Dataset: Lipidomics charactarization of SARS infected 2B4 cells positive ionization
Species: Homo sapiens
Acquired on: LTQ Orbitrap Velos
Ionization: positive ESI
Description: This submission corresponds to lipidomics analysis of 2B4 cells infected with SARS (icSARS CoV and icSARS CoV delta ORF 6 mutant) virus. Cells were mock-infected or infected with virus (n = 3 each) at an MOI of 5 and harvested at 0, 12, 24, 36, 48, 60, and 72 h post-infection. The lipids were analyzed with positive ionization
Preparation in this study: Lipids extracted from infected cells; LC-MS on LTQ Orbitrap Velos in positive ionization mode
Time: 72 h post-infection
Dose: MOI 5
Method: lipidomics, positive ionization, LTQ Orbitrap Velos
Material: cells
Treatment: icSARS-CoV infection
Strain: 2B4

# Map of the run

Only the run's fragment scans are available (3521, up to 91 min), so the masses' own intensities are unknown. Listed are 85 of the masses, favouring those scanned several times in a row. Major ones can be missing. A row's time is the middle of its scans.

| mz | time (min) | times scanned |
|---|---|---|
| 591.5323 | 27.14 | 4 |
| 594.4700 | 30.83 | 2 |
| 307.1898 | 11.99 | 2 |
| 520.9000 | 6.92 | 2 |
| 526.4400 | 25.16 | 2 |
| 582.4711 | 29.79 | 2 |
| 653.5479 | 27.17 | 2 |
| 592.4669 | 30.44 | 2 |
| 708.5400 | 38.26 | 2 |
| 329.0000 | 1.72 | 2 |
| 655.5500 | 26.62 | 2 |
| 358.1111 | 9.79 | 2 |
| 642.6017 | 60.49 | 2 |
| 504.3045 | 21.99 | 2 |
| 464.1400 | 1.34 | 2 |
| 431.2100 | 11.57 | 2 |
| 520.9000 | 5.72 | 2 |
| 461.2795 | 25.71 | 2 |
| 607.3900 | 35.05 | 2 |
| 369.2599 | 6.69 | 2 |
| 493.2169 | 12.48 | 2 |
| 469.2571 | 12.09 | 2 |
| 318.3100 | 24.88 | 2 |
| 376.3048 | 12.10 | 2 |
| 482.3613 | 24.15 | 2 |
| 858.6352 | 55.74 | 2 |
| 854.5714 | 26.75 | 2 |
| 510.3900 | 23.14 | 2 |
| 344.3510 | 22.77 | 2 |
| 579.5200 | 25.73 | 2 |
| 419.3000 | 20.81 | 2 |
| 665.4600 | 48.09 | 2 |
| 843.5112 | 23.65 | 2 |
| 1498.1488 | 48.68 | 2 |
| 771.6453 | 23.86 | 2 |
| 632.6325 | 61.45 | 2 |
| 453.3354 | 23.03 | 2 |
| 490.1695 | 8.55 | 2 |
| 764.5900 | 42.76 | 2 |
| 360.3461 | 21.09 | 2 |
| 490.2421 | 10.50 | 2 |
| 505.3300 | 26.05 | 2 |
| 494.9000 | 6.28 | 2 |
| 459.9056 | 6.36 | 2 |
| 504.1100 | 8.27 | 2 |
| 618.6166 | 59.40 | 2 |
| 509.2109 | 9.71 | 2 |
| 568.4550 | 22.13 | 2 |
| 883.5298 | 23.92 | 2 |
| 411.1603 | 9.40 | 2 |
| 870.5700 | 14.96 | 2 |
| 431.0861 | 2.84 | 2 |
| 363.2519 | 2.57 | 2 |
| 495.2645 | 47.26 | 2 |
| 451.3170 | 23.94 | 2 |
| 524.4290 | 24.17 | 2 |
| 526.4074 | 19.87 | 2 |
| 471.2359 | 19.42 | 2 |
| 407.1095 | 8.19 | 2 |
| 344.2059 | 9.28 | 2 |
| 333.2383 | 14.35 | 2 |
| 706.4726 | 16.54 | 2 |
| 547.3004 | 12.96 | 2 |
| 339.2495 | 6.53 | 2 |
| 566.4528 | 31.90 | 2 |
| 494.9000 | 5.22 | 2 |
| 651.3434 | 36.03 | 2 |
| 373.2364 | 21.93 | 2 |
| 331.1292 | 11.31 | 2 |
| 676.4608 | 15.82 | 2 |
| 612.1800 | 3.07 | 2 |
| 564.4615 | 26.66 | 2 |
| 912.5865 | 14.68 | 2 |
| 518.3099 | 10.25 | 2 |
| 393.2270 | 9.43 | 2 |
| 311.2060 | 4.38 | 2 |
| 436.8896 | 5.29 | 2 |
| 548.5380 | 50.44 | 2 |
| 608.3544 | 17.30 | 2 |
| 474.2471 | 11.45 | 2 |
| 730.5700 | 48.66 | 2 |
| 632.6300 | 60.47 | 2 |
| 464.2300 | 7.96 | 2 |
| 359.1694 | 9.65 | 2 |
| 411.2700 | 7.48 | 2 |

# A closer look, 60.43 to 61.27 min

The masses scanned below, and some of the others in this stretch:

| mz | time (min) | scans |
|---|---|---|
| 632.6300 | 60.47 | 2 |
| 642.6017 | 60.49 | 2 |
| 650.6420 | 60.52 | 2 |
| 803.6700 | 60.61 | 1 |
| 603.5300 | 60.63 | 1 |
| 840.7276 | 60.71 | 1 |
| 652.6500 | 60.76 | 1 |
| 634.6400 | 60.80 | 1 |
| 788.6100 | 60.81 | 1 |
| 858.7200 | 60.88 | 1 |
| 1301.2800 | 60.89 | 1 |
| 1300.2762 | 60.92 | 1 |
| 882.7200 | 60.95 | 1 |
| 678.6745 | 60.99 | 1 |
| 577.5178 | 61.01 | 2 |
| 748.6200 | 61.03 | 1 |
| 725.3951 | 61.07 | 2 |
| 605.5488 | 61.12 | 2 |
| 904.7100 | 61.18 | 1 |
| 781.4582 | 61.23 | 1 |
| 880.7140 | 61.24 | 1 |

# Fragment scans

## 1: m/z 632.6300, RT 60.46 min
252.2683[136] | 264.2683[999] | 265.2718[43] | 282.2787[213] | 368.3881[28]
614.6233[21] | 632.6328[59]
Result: The ion is C42H82NO2+. Likely class: Sphingolipids.
Fragment ions: 252.2683 C17H34N+; 264.2683 C18H34N+; 282.2787 C18H36NO+; 632.6328 C42H82NO2+ (precursor)

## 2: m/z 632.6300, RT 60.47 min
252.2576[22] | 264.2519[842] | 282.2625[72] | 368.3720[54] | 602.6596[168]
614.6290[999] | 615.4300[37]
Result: Ion formula probably C42H82NO2+. A better scan would help confirm this. Some main peaks are unassigned, so the spectrum may be mixed.

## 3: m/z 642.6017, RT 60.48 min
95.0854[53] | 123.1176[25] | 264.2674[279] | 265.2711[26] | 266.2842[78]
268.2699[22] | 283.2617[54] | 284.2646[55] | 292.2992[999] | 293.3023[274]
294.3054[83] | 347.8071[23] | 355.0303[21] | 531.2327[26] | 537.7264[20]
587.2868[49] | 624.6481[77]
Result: Ion formula probably C39H80NO5+.
Fragment ions: 95.0854 C7H11+; 264.2674 C18H34N+; 266.2842 C18H36N+; 283.2617 C18H35O2+; 292.2992 C20H38N+

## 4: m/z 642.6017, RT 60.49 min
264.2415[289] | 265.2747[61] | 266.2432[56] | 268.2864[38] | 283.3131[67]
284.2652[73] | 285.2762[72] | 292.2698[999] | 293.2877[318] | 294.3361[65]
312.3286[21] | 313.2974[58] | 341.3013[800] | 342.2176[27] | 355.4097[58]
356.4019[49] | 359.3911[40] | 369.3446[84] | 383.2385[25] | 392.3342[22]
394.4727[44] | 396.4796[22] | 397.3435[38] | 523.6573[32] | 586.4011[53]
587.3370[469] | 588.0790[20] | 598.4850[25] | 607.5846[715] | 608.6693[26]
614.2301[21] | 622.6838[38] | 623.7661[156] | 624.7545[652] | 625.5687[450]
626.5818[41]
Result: Ion formula probably C39H80NO5+. Some main peaks are unassigned, so the spectrum may be mixed.

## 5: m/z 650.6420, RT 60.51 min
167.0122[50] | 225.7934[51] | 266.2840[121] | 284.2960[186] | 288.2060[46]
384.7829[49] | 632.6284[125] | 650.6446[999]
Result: The ion is C42H84NO3+.

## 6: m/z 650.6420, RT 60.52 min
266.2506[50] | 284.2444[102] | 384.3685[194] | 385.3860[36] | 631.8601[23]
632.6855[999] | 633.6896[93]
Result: Ion formula probably C42H84NO3+.

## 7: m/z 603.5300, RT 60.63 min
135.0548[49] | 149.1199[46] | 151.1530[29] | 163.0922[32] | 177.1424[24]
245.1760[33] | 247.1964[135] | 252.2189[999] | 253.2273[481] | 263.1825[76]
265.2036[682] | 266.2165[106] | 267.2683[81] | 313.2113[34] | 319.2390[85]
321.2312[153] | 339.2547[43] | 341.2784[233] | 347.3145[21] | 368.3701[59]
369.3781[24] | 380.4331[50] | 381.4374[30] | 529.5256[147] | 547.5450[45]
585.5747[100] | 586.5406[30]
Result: Ion formula probably C39H71O4+. A better scan would help confirm this. Some main peaks are unassigned, so the spectrum may be mixed.

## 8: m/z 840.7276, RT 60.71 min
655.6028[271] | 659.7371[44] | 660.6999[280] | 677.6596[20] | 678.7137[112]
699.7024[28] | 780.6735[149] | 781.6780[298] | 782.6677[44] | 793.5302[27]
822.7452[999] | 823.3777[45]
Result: Ion formula probably C50H98NO8+.

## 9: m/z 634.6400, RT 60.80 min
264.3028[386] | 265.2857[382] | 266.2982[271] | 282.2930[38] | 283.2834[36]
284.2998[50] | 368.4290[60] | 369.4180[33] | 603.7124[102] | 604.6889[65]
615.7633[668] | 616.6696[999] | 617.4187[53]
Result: Likely inorganic or metal-containing ion. A better scan would help confirm this.

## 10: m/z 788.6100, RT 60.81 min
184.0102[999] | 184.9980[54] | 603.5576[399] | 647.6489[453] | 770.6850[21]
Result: Ion formula probably C44H87NO8P+. A better scan would help confirm this.

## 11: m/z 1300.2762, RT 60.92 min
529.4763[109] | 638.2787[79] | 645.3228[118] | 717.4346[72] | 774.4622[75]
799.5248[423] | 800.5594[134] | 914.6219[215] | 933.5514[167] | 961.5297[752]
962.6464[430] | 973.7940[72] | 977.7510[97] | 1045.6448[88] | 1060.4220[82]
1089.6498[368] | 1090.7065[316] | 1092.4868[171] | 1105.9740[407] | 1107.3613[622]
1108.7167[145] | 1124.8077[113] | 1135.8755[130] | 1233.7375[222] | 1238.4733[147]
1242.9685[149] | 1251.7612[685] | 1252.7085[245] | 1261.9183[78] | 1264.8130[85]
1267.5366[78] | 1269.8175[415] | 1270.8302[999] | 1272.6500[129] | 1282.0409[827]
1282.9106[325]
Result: Ion formula probably C84H167N2O6+. Another ion of the same compound would help confirm this. Some main peaks are unassigned, so the spectrum may be mixed.

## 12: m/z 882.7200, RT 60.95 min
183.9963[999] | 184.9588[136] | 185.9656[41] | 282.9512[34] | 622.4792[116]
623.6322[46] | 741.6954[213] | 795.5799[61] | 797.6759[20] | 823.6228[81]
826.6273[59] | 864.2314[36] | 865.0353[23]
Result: Ion formula probably C52H99NO7P+. The selected precursor is its M+2 isotope peak.

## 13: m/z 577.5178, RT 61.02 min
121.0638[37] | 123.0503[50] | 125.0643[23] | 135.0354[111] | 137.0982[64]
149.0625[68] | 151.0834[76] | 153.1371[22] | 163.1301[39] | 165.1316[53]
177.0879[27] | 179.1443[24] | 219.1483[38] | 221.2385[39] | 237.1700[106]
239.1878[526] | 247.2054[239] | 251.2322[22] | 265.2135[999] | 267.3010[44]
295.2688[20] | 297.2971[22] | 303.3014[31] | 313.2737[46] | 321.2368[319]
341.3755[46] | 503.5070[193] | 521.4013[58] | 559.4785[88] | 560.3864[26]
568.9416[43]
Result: The ion is C37H69O4+. A better scan would help confirm this.

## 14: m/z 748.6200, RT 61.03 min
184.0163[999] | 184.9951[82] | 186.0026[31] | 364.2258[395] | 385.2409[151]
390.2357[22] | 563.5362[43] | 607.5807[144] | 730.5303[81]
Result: Tentative formulas, best first: C42H87NO7P+ 0.71. The first would be C42H86NO7P as [M+H]+. If C42H87NO7P+: peaks explained: 563.5362 C37H71O3+, 184.0163 C7H7NO3P+. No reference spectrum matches.

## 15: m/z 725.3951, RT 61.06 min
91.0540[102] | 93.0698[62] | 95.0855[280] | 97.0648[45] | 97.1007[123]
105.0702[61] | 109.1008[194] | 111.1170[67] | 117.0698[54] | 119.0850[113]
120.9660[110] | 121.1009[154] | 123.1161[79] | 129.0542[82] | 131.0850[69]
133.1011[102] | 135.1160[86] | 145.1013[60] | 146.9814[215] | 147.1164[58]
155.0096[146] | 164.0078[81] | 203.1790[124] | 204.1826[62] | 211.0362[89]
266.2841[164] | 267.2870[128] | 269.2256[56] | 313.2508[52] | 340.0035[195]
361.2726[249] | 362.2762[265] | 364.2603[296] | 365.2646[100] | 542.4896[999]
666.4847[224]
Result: Small ions: 147.1164 C11H15+, 145.1013 C11H13+, 135.1160 C10H15+, 133.1011 C10H13+, 131.0850 C10H11+, 123.1161 C9H15+, 121.1009 C9H13+, 119.0850 C9H11+, 117.0698 C9H9+, 111.1170 C8H15+, 109.1008 C8H13+, 105.0702 C8H9+, 97.1007 C7H13+, 95.0855 C7H11+, 93.0698 C7H9+, 91.0540 C7H7+. No confident formula. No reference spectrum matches.

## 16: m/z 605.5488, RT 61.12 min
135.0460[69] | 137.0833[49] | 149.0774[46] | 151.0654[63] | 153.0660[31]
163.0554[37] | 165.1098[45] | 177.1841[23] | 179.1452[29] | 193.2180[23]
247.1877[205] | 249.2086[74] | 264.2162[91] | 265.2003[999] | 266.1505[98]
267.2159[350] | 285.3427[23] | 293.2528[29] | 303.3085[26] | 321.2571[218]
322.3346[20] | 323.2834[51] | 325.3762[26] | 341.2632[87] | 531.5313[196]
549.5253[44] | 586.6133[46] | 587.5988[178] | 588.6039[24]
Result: Ion formula probably C39H73O4+. A better scan would help confirm this.

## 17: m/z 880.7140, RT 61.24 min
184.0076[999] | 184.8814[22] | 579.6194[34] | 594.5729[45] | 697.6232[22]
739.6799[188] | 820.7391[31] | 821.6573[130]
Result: Ion formula probably C52H99NO7P+. Likely class: Glycerophospholipids. A better scan would help confirm this.

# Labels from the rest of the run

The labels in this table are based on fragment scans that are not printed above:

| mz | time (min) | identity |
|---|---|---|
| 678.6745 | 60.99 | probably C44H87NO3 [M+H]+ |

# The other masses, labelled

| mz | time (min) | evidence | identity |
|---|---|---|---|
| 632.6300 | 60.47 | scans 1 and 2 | C42H82NO2+ |
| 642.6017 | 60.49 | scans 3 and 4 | tentatively C39H80NO5+ |
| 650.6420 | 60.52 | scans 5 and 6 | probably C42H84NO3+ |
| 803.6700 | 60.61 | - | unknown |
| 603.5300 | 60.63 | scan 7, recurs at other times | tentatively C39H71O4+ (the spectrum may be mixed) (perhaps background, or a peak's tail) |
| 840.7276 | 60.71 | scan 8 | tentatively C50H98NO8+ |
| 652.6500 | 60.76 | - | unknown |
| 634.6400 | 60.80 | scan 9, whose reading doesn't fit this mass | unknown |
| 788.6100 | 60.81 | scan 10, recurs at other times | tentatively C44H87NO8P+ (perhaps background, or a peak's tail) |
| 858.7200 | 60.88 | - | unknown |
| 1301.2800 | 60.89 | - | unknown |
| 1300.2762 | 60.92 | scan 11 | tentatively C84H167N2O6+ (the spectrum may be mixed) |
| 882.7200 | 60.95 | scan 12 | perhaps an isotope peak of C52H99NO7P+ |
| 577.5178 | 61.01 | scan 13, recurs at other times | probably C37H69O4+ (perhaps background, or a peak's tail) |
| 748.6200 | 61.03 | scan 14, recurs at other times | unknown (perhaps background, or a peak's tail) |
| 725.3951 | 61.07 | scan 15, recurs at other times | unknown (perhaps background, or a peak's tail) |
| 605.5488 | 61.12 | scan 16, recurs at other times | tentatively C39H73O4+ (perhaps background, or a peak's tail) |
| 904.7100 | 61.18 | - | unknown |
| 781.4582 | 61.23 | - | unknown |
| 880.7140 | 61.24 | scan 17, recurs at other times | tentatively C52H99NO7P+ (perhaps background, or a peak's tail) |